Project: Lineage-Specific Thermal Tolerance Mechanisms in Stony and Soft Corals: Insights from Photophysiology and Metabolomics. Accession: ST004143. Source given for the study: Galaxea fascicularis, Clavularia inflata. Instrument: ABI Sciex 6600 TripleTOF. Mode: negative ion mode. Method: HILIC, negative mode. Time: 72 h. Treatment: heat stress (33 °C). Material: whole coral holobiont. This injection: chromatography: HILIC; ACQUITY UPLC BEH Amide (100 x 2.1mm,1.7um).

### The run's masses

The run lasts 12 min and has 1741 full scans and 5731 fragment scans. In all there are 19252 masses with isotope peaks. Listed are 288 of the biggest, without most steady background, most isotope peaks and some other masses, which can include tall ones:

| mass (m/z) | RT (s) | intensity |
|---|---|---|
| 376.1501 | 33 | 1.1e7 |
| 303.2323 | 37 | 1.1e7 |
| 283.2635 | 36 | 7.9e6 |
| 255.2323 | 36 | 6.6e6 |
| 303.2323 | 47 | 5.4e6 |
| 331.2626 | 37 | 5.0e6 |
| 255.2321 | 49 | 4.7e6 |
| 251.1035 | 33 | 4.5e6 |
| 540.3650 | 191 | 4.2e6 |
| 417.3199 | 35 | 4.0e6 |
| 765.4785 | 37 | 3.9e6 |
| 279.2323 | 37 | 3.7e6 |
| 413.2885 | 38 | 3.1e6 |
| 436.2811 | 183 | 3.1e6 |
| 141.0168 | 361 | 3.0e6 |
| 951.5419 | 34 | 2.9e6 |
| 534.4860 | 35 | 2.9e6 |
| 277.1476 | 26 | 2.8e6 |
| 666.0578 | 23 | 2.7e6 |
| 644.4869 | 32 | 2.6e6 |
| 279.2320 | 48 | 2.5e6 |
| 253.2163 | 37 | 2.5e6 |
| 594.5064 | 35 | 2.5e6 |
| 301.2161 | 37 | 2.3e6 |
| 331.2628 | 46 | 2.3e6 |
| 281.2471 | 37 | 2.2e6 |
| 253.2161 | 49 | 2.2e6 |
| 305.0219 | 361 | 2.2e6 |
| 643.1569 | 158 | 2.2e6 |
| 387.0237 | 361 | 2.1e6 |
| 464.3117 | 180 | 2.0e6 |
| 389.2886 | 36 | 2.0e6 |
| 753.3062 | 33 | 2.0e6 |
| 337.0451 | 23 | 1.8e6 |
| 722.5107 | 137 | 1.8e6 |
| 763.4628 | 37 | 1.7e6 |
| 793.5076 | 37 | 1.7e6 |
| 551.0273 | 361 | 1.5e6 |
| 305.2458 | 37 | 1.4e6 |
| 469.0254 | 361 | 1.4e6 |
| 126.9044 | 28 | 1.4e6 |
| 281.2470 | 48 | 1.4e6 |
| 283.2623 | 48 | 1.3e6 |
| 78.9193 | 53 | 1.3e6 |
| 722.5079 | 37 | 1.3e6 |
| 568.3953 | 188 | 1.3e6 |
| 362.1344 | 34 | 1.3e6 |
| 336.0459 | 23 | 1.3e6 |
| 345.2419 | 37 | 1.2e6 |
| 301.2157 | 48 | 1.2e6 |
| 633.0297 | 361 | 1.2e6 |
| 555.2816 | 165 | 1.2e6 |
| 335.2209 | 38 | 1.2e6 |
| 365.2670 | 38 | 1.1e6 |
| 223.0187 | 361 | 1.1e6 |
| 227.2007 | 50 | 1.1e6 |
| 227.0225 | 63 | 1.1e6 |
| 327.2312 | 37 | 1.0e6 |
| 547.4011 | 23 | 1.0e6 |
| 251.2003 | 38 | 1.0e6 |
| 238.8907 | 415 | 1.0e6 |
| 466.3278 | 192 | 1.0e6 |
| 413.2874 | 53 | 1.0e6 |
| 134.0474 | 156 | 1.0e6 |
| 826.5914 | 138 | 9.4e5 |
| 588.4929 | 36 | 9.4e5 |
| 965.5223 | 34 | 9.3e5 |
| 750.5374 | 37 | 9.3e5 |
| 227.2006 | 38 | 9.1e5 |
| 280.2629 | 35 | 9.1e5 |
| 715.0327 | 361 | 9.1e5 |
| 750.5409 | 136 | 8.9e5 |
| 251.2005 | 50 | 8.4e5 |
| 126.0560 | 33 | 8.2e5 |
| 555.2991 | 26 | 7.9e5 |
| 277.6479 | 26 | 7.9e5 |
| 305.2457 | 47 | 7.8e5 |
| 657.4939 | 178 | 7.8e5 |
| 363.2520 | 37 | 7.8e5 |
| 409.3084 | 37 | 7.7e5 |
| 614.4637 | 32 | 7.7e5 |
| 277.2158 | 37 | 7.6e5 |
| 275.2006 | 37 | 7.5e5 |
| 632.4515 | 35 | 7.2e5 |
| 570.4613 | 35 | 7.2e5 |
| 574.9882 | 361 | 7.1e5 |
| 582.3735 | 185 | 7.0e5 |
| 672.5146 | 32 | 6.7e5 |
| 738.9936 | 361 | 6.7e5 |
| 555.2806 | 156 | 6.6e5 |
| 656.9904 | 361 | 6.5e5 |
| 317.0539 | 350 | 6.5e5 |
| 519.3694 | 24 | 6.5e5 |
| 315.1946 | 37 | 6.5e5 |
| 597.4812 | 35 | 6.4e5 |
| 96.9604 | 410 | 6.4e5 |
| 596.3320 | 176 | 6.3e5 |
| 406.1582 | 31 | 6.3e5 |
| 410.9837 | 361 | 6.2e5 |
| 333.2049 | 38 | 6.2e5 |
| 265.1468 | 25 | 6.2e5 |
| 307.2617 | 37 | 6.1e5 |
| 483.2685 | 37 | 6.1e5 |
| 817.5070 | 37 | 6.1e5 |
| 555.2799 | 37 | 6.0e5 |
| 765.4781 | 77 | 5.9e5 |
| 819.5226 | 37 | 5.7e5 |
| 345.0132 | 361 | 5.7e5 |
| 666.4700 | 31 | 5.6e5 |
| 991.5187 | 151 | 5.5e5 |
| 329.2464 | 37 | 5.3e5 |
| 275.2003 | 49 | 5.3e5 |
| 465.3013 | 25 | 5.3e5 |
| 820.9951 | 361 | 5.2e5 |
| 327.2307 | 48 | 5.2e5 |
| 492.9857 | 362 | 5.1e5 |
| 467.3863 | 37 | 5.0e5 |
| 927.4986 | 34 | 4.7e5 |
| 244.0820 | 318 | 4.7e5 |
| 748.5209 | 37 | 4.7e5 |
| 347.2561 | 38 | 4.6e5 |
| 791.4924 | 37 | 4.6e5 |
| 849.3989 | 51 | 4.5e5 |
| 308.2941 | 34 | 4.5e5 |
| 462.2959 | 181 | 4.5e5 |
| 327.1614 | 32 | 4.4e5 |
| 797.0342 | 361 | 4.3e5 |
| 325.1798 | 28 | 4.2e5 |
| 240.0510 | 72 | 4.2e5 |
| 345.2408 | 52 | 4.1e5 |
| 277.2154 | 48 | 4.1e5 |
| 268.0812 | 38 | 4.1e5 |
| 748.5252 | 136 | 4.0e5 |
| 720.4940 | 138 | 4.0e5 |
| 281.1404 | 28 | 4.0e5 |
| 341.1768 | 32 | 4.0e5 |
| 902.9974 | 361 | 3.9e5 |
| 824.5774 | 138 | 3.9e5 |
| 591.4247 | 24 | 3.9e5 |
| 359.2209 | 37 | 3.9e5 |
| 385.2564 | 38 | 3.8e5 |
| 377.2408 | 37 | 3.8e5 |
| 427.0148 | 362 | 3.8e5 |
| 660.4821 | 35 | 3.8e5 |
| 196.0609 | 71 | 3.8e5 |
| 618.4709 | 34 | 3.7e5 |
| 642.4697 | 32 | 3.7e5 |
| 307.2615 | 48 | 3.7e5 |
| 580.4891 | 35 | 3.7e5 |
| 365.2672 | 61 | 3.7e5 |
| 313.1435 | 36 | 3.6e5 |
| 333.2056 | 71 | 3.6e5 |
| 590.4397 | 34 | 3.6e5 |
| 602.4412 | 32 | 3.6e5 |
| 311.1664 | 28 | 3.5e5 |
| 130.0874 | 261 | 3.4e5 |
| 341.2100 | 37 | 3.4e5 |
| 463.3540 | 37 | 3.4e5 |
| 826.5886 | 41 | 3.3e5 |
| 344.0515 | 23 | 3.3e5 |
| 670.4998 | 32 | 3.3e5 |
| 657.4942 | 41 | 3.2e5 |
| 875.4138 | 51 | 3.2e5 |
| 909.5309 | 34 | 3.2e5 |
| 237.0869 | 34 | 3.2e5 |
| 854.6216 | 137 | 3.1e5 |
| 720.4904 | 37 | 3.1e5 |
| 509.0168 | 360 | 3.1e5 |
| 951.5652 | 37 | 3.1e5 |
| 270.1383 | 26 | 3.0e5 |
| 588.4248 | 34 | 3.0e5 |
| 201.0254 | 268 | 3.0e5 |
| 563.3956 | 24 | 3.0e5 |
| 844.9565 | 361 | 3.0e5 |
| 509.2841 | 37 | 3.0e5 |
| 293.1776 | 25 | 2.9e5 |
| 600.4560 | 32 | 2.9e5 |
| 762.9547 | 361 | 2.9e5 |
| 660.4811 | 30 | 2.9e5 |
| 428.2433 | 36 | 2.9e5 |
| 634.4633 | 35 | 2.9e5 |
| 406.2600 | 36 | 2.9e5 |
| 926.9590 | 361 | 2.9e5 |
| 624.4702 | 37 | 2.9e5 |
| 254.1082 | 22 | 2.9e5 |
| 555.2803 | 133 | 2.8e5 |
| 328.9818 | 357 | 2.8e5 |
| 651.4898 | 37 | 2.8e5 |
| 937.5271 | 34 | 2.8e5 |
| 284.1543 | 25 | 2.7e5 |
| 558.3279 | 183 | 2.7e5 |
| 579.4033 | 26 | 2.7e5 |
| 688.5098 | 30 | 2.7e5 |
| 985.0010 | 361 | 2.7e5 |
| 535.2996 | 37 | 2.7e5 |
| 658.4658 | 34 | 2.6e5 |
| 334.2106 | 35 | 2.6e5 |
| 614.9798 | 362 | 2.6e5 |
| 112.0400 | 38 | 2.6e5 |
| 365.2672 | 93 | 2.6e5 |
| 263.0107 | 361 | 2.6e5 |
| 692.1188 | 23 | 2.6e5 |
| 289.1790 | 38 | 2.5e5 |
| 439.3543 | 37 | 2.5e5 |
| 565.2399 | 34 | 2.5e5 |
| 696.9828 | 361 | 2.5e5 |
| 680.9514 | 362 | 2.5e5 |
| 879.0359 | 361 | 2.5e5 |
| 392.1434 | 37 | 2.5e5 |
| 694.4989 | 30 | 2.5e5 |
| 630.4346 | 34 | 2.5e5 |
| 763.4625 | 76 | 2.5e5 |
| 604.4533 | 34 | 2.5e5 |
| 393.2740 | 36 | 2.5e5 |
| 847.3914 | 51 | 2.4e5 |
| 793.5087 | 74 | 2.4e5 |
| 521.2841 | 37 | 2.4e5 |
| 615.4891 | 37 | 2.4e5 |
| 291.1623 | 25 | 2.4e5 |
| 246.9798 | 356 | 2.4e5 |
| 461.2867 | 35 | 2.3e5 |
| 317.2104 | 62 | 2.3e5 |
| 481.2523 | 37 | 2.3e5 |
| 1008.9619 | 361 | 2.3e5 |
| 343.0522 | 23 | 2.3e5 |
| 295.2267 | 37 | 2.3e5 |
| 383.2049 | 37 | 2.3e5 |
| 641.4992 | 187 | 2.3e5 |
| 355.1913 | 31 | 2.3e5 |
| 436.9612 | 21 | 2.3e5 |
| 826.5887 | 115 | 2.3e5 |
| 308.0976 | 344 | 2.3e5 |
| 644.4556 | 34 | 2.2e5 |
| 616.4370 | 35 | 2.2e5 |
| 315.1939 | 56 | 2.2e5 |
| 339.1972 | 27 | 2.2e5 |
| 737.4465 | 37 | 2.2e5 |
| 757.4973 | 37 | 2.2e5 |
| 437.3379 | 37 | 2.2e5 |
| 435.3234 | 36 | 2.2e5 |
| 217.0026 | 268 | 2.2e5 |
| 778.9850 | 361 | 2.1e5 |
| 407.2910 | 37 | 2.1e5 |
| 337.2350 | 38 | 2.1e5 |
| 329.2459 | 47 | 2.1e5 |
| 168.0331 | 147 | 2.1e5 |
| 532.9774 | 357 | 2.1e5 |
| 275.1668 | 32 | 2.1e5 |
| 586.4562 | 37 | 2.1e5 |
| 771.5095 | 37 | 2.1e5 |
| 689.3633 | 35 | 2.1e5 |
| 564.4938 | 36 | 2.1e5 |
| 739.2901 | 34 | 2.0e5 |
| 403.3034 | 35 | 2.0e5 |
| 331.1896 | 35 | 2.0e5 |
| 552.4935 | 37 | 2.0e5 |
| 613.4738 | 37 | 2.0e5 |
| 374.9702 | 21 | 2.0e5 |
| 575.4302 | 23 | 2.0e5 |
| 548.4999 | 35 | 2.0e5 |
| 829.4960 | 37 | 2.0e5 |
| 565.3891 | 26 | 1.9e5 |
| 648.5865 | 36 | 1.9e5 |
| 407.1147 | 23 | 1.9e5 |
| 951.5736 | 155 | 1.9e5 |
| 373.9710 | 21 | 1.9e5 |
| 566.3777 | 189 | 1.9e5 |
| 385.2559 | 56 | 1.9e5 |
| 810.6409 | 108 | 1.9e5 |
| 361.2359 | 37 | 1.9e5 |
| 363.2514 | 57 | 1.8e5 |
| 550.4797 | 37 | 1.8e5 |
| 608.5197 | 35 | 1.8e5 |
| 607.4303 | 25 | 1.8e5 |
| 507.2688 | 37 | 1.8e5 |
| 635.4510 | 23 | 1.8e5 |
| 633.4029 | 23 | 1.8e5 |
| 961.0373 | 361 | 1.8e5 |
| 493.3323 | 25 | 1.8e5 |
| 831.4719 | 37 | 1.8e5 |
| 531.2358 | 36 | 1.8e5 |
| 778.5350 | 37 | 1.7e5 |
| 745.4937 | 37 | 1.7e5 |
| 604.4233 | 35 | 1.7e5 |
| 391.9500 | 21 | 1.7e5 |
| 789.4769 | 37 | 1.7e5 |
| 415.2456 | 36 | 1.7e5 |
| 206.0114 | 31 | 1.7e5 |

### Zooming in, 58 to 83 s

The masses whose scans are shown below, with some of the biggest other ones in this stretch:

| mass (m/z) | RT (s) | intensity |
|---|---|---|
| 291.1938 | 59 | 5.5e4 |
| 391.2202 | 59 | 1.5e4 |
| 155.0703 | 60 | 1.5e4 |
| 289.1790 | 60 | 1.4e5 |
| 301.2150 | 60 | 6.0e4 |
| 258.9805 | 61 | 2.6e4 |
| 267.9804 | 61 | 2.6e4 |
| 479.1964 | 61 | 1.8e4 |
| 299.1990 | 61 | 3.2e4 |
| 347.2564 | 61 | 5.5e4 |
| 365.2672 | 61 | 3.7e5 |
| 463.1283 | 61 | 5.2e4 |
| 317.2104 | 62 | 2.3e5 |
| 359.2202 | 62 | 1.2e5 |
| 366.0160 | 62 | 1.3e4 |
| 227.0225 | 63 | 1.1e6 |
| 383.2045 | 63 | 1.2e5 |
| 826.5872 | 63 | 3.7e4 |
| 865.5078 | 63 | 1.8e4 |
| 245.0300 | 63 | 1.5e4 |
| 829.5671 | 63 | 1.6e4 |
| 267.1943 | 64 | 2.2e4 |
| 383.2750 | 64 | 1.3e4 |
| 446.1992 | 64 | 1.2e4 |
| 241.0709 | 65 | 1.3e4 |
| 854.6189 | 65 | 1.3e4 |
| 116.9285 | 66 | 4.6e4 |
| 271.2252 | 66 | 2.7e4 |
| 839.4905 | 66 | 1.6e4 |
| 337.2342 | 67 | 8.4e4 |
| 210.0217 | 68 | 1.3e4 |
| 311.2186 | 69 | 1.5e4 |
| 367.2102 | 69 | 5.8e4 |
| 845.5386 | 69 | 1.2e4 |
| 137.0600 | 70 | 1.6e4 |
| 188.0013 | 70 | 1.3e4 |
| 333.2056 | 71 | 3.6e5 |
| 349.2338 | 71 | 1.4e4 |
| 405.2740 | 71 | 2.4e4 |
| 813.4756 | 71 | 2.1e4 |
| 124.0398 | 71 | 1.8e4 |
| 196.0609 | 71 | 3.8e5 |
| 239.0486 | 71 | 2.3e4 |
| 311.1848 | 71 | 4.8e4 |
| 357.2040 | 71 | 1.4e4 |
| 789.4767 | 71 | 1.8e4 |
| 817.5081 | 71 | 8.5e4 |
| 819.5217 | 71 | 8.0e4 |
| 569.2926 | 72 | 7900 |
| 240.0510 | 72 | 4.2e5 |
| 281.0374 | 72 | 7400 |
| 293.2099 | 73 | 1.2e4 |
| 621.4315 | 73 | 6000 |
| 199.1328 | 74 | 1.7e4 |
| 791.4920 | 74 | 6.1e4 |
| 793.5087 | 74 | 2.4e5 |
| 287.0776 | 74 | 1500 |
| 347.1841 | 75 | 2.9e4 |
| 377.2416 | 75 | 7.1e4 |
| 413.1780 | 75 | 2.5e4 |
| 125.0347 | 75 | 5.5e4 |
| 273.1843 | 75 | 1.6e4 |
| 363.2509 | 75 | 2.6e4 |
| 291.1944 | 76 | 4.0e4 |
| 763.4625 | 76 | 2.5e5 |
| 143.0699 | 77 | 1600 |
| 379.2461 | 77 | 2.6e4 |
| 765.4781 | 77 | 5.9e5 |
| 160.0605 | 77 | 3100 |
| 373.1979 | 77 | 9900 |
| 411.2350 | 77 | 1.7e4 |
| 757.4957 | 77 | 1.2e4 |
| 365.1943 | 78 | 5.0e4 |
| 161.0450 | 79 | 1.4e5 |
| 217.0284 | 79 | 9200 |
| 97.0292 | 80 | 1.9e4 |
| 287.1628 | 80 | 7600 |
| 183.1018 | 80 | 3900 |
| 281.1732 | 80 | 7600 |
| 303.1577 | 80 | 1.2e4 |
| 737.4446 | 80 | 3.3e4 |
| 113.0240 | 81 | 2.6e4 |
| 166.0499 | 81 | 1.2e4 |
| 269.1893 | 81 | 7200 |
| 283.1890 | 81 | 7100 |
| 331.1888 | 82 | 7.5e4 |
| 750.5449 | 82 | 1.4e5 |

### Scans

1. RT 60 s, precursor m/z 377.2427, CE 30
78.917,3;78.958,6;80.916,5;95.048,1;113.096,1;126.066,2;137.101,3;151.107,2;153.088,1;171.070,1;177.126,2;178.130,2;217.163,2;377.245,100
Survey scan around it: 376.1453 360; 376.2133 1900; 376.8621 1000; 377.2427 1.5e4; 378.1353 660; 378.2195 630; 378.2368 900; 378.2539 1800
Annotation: The ion is C19H38O5P-. This scan alone may not settle the call.

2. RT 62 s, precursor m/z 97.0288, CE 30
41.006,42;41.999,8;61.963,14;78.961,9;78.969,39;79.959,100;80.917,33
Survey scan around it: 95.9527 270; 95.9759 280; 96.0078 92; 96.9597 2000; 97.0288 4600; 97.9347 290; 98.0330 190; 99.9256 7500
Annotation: The ion is C5H5O2-. This ion alone may not settle the call. Much of the strong signal is not assigned to this ion.

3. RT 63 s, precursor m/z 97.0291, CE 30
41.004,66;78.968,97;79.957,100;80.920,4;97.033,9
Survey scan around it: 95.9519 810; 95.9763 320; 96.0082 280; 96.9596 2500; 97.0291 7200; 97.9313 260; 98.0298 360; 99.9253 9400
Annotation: Tentative composition C5H5O2-. Much of the strong signal is not assigned to this ion.

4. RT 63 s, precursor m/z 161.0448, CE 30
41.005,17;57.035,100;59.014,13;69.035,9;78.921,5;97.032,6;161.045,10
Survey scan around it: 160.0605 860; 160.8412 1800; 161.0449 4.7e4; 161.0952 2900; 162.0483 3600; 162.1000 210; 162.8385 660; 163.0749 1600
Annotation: C6H9O5-; most likely C6H10O5 as [M-H]-. No structure assigned.
Fragment ions: 57.035: C3H5O- loss of C3H4O4 | 59.014: C2H3O2- loss of C4H6O3 | 69.035: C4H5O- loss of C2H4O4 | 161.045: C6H9O5- (precursor)
Candidates for C6H10O5 [M-H]-, with the chance of each: 5,6-dihydroxy-2-oxohexanoic acid, O=C(O)C(=O)CCC(O)CO 0.07 | 1,6-anhydro-b-glucose, OC1C2COC(O2)C(O)C1O 0.04 | 3-hydroxy-5-(hydroxymethyl)oxolane-3-carboxylic acid, O=C(O)C1(O)COC(CO)C1 0.03 | none of these 0.86

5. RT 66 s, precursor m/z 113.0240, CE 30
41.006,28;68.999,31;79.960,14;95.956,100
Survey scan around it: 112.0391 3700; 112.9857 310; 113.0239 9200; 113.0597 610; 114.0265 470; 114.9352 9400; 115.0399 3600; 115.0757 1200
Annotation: The ion is C5H5O3-. This scan alone may not settle the call. Much of the strong signal is not assigned to this ion.

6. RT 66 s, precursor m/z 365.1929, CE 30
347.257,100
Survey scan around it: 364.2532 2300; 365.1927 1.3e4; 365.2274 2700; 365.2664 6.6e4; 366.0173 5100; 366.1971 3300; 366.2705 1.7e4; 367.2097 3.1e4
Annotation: Tentative composition C20H29O6-. This ion alone may not settle the call. Much of the strong signal is not assigned to this ion. The spectrum may be mixed.

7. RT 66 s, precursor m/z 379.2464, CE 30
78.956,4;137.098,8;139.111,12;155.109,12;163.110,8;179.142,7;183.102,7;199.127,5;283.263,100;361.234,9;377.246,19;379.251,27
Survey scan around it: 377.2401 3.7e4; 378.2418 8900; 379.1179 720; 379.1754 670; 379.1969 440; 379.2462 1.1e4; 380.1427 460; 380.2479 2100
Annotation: Tentative composition C22H35O5-.

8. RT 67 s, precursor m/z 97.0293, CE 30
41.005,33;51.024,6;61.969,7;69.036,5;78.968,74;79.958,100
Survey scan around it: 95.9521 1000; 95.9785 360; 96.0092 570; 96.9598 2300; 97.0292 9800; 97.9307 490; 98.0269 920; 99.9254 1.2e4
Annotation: Tentative composition C5H5O2-. May be an in-source fragment. Much of the strong signal is not assigned to this ion.

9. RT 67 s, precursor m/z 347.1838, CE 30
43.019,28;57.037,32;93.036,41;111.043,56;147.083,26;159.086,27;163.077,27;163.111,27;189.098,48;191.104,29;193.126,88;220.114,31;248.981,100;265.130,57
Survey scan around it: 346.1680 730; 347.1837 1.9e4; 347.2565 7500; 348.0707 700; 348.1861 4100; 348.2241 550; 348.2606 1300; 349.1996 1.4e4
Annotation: Tentative composition C20H27O5-. Much of the strong signal is not assigned to this ion.

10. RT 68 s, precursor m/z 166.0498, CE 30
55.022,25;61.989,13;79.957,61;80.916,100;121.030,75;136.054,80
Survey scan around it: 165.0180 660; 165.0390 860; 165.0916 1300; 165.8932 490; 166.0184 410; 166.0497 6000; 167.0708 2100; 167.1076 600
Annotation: Tentative composition C8H8NO3-. This ion alone may not settle the call. Much of the strong signal is not assigned to this ion.

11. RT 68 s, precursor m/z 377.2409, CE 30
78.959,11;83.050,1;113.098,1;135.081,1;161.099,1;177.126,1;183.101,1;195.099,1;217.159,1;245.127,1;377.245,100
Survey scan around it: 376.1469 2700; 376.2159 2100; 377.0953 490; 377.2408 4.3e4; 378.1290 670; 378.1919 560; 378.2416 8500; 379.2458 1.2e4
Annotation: C19H38O5P-; most likely C19H39O5P as [M-H]-. No structure assigned. This scan alone may not settle the call.
Fragment ions: 78.959: O3P- | 83.050: C5H7O- | 113.098: C7H13O- | 135.081: C9H11O- | 377.245: C19H38O5P- (precursor)
Candidates for C19H39O5P [M-H]-, with the chance of each: CCCCCCCCCCCCCCCCOCC1COP(=O)(O)O1 0.11 | none of these 0.89

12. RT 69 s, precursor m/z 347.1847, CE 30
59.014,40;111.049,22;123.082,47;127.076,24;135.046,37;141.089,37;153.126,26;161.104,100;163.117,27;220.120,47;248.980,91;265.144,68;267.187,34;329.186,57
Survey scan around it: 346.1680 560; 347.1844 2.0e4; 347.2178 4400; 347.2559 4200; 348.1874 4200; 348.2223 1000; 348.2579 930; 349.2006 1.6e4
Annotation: The ion is C20H27O5-. This scan alone may not settle the call. Much of the strong signal is not assigned to this ion.

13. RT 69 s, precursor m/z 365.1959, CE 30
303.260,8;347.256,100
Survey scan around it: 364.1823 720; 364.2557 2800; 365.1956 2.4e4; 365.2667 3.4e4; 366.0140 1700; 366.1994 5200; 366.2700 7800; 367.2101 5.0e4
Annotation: Tentative composition C20H29O6-. This ion alone may not settle the call. Much of the strong signal is not assigned to this ion. The spectrum may be mixed.

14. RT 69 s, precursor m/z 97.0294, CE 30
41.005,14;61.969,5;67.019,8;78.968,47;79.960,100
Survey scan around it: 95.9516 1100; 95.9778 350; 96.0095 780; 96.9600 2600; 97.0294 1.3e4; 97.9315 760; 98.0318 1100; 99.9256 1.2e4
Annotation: Tentative composition C5H5O2-. Much of the strong signal is not assigned to this ion.

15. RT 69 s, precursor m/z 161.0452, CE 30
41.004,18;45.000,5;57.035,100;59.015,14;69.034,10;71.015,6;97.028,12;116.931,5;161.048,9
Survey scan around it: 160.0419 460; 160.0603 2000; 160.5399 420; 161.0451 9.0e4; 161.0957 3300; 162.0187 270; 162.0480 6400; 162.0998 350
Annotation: C6H9O5-; most likely C6H10O5 as [M-H]-. No structure assigned.
Fragment ions: 41.004: C2HO- loss of C4H8O4 | 45.000: CHO2- loss of C5H8O3 | 57.035: C3H5O- loss of C3H4O4 | 59.015: C2H3O2- loss of C4H6O3 | 69.034: C4H5O- loss of C2H4O4 | 71.015: C3H3O2- loss of C3H6O3
Candidates for C6H10O5 [M-H]-, with the chance of each: 5,6-dihydroxy-2-oxohexanoic acid, O=C(O)C(=O)CCC(O)CO 0.07 | 1,6-anhydro-b-glucose, OC1C2COC(O2)C(O)C1O 0.04 | 3-hydroxy-5-(hydroxymethyl)oxolane-3-carboxylic acid, O=C(O)C1(O)COC(CO)C1 0.03 | none of these 0.86

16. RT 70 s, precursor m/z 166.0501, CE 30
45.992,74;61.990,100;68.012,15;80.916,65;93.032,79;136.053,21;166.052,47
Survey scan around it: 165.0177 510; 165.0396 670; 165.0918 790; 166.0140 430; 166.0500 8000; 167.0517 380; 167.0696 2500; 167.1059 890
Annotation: Tentative composition C8H8NO3-.

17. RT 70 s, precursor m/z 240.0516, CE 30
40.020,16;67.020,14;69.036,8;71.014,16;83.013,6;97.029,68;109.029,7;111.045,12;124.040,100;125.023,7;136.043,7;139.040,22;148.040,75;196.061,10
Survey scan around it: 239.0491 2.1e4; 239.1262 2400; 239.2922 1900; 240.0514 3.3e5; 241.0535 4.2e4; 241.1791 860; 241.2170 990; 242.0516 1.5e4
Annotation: C10H10NO6-; most likely C10H11NO6 as [M-H]-. No structure assigned.
Fragment ions: 40.020: C2H2N- | 67.020: C4H3O- loss of C6H7NO5 | 71.014: C3H3O2- loss of C7H7NO4 | 83.013: C4H3O2- loss of C6H7NO4 | 97.029: C5H5O2- loss of C5H5NO4 | 109.029: C6H5O2- loss of C4H5NO4 | 111.045: C6H7O2- loss of C4H3NO4 | 124.040: C6H6NO2- loss of C4H4O4 | 125.023: C6H5O3- loss of C4H5NO3 | 139.040: C7H7O3- loss of C3H3NO3 | 148.040: C8H6NO2- loss of C2H4O4 | 196.061: C9H10NO4- loss of CO2

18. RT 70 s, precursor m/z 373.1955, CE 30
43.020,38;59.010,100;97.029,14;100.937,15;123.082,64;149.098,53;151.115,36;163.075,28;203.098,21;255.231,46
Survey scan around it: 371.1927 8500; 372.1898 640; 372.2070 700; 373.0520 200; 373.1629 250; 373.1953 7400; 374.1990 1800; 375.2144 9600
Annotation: Tentative composition C20H30NaO5-. This ion alone may not settle the call.

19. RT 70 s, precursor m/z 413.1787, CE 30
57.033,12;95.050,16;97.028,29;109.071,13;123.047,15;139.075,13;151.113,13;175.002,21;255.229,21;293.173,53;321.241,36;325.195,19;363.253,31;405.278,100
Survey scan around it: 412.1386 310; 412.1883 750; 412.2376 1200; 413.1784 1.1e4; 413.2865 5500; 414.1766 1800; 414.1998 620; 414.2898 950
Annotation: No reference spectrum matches. No formula scored well. Fragments with one fitting formula: 57.033 C3H5O-.

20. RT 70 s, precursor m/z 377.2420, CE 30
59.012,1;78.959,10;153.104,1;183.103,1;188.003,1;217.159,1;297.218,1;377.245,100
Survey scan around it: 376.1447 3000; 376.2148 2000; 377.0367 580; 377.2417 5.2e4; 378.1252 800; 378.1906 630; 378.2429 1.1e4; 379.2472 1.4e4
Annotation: C19H38O5P-; most likely C19H39O5P as [M-H]-. No structure assigned. This scan alone may not settle the call.
Fragment ions: 59.012: C2H3O2- | 78.959: O3P- | 297.218: C14H34O4P- loss of C5H4O | 377.245: C19H38O5P- (precursor)
Candidates for C19H39O5P [M-H]-, with the chance of each: CCCCCCCCCCCCCCCCOCC1COP(=O)(O)O1 0.11 | none of these 0.89

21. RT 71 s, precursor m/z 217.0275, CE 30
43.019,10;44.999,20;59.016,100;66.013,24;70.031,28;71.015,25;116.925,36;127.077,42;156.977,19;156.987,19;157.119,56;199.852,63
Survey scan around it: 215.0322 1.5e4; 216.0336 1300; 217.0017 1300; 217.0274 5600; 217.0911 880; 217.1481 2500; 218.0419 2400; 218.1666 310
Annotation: Tentative composition C7H9N2O4S-. This scan alone may not settle the call. Much of the strong signal is not assigned to this ion.

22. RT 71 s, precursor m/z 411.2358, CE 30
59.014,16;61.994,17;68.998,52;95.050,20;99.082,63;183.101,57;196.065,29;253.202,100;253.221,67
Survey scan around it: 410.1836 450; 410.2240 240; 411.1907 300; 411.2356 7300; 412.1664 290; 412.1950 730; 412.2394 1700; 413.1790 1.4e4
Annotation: Tentative composition C22H35O7-.

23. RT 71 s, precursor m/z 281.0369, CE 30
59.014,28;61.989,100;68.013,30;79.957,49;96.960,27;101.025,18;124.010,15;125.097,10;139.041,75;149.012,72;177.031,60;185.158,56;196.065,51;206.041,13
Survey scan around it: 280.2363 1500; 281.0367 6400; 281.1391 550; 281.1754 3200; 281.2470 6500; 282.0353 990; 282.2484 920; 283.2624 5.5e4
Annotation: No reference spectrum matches. No formula scored well. Fragments with one fitting formula: 68.013 C3H2NO-, 59.014 C2H3O2-. The spectrum may be mixed.

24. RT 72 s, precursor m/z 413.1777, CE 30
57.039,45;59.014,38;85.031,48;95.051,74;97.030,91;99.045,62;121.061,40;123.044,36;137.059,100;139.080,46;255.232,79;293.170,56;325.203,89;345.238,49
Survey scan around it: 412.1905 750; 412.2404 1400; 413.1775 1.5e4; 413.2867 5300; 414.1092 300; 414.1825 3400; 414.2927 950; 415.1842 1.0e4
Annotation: Tentative composition C20H29O9-. Much of the strong signal is not assigned to this ion.

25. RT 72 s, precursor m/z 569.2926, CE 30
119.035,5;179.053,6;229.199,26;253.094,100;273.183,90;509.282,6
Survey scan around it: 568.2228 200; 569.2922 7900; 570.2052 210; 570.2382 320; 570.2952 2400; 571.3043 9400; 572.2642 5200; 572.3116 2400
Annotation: A weak lead: MGMG 18:5, C27H42O9, [M+CH3COO]-.
Fragment ions: 119.035: C4H7O4- | 253.094: C9H17O8- | 273.183: C18H25O2-

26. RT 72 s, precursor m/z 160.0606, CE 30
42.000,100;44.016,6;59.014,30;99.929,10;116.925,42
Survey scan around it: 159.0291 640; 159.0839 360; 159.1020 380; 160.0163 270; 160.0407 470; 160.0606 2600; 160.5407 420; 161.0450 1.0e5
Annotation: The ion is C6H10NO4-.
Fragment ions: 42.000: CNO- loss of C5H10O3 | 59.014: C2H3O2- loss of C4H7NO2
Candidates for C6H11NO4 [M-H]-, with the chance of each: O-Acetyl-L-homoserine, CC(=O)OCCC(N)C(=O)O 0.06 | (3-formamido-2-hydroxypropyl) acetate, CC(=O)OCC(O)CNC=O 0.06 | 3-acetyloxy-2-(methylamino)propanoic acid, CNC(COC(C)=O)C(=O)O (in silico) 0.04 | none of these 0.84

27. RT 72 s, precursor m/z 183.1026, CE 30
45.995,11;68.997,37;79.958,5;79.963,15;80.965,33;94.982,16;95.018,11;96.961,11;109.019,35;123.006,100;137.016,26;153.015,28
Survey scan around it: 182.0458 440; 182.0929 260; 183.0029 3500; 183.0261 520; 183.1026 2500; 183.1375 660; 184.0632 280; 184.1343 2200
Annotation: Tentative composition C10H15O3-. May be an in-source fragment. Much of the strong signal is not assigned to this ion. The spectrum may be mixed.

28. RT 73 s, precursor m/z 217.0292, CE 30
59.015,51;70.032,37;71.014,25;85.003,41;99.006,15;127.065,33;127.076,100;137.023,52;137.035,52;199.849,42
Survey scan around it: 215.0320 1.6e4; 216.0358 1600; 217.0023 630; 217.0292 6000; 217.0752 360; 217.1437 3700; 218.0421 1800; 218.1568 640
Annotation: Tentative composition C7H9N2O4S-. This scan alone may not settle the call. Much of the strong signal is not assigned to this ion.

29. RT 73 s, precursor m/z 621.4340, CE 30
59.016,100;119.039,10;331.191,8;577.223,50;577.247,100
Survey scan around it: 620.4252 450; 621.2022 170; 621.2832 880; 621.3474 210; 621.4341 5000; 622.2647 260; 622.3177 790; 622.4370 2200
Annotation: Tentative composition C36H61O8-. Much of the strong signal is not assigned to this ion.

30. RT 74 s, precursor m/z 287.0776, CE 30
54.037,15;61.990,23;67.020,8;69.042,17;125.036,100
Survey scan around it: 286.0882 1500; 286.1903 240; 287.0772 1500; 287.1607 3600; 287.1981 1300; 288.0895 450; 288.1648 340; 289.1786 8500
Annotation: Tentative composition C13H11N4O4-. This ion alone may not settle the call. The spectrum may be mixed.
Fragment ions: 67.020: C4H3O- | 125.036: C5H5N2O2- loss of C8H6N2O2

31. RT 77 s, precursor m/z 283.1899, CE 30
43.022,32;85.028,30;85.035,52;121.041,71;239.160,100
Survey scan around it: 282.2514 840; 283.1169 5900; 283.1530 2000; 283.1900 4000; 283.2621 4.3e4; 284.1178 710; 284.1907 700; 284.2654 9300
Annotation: Tentative composition C16H27O4-. The spectrum may be mixed.

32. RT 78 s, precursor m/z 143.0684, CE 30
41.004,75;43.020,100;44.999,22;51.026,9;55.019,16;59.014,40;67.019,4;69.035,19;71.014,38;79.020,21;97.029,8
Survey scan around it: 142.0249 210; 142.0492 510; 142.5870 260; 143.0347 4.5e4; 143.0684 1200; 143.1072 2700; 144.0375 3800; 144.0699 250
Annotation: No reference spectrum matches. No formula scored well. Fragments with one fitting formula: 71.014 C3H3O2-. The spectrum may be mixed.

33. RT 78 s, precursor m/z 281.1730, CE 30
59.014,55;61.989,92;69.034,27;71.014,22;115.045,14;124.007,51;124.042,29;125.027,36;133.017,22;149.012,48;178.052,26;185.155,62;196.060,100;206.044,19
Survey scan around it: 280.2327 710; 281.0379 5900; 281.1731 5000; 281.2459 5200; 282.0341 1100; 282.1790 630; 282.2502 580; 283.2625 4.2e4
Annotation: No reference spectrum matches. No formula scored well. Fragments with one fitting formula: 71.014 C3H3O2-, 59.014 C2H3O2-. The spectrum may be mixed.

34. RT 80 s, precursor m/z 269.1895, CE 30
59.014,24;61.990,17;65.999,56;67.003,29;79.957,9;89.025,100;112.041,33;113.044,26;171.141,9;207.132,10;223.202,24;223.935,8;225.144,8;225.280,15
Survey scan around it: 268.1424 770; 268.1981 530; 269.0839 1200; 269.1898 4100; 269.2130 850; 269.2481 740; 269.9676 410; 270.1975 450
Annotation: Tentative composition C19H25O-. May be an in-source fragment. Much of the strong signal is not assigned to this ion.

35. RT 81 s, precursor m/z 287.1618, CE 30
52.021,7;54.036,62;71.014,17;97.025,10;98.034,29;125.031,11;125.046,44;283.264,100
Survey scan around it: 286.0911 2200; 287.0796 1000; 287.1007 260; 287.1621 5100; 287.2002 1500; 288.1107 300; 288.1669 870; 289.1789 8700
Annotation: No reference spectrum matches. No formula scored well. Fragments with one fitting formula: 71.014 C3H3O2-, 54.036 C3H4N-.

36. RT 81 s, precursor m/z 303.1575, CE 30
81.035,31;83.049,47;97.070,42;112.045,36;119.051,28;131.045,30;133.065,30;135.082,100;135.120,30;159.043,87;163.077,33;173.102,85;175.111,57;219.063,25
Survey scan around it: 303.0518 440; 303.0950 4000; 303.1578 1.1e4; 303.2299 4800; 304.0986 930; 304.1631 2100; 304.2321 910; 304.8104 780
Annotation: Tentative composition C18H23O4-. This scan alone may not settle the call. Much of the strong signal is not assigned to this ion.

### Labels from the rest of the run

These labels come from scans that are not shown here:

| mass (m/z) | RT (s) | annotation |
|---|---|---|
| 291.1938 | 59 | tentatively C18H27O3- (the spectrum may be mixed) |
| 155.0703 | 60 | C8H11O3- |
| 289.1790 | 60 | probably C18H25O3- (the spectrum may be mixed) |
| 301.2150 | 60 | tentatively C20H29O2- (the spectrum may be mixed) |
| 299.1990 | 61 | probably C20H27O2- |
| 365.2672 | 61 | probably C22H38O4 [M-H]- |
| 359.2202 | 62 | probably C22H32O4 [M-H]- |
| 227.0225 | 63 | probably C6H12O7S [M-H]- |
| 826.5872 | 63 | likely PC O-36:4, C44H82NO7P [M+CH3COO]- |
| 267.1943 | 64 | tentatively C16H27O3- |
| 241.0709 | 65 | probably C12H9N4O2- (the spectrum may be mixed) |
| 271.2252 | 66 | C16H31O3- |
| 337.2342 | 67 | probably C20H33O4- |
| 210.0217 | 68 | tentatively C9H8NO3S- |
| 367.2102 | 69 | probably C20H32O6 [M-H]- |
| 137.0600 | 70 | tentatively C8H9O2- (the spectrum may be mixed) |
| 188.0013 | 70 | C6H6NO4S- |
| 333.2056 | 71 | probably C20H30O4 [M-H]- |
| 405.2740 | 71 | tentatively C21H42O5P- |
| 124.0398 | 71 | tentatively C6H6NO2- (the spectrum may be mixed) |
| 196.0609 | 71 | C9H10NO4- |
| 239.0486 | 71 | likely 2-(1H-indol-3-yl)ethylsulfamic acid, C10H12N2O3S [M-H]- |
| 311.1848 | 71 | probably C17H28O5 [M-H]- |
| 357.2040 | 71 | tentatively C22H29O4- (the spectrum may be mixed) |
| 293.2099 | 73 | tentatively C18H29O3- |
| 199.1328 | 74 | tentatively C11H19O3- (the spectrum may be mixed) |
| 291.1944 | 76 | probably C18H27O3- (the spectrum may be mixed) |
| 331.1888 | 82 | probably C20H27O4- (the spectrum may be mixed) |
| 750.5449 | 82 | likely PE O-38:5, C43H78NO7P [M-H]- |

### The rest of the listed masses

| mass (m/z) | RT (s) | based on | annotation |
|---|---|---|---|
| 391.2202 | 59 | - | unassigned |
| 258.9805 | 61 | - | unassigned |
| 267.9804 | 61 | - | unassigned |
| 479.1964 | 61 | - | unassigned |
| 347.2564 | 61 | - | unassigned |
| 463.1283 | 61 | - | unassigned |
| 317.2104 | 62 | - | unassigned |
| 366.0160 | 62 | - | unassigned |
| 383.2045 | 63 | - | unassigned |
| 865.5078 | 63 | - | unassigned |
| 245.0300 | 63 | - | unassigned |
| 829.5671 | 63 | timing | probably [M+NO3]- of the molecule that gives 826.5872 (likely PC O-36:4) |
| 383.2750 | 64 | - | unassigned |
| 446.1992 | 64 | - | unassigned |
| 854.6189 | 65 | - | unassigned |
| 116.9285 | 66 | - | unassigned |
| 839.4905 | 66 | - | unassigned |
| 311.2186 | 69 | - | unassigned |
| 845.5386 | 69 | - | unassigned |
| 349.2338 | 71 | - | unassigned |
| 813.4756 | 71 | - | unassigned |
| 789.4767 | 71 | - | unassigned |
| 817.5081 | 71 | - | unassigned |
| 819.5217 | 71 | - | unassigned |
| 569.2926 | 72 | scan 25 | tentatively MGMG 18:5, C27H42O9 [M+CH3COO]- |
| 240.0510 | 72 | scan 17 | probably C10H11NO6 [M-H]- |
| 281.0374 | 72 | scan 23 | unassigned |
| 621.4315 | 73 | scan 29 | tentatively C36H61O8- (the spectrum may be mixed) |
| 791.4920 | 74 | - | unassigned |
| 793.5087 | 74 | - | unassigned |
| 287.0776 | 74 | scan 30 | tentatively C13H11N4O4- (the spectrum may be mixed) |
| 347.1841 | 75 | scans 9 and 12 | tentatively C20H27O5- (the spectrum may be mixed) |
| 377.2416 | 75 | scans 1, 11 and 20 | probably C19H39O5P [M-H]- |
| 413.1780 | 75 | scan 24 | tentatively C20H29O9- (the spectrum may be mixed) |
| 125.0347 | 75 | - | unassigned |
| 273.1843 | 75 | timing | probably [M-H-H2O]- of the molecule that gives 291.1944 (C18H28O3) |
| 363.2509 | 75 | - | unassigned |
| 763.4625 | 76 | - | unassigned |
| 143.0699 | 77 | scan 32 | unassigned |
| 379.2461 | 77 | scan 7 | tentatively C22H35O5- |
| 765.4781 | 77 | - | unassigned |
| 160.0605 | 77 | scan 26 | C6H10NO4- |
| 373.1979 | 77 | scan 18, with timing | probably [M-H+CH3COONa]- of the molecule that gives 291.1944 (C18H28O3) |
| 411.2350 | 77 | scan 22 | tentatively C22H35O7- |
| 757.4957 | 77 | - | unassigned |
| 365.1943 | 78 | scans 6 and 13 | tentatively C20H29O6- (the spectrum may be mixed) |
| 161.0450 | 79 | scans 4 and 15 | probably C6H10O5 [M-H]- |
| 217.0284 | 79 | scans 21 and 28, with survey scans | probably an isotope peak of 215.0315, and not the ion that its scan alone suggests |
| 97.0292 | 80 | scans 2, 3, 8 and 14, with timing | C5H5O2-, probably an in-source fragment of the molecule that gives 373.1979 (tentatively C20H30NaO5-) |
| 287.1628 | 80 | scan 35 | unassigned |
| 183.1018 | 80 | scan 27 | tentatively C10H15O3- (the spectrum may be mixed) |
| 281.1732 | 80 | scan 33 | unassigned |
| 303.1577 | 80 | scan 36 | tentatively C18H23O4- (the spectrum may be mixed) |
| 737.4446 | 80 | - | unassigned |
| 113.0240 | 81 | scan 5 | probably C5H5O3- (the spectrum may be mixed) |
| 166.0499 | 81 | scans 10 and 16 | tentatively C8H8NO3- (the spectrum may be mixed) |
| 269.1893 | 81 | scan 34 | tentatively C19H25O- (the spectrum may be mixed) |
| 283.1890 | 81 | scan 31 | tentatively C16H27O4- (the spectrum may be mixed) |

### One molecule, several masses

- At 63 s, 2 masses probably come from one molecule, likely PC O-36:4 (C44H82NO7P): 826.5872 [M+CH3COO]- and 829.5671 [M+NO3]-.
- At 76 s, 3 masses probably come from one molecule, C18H28O3: 291.1944 [M-H]-, 373.1979 [M-H+CH3COONa]- and 273.1843 [M-H-H2O]-.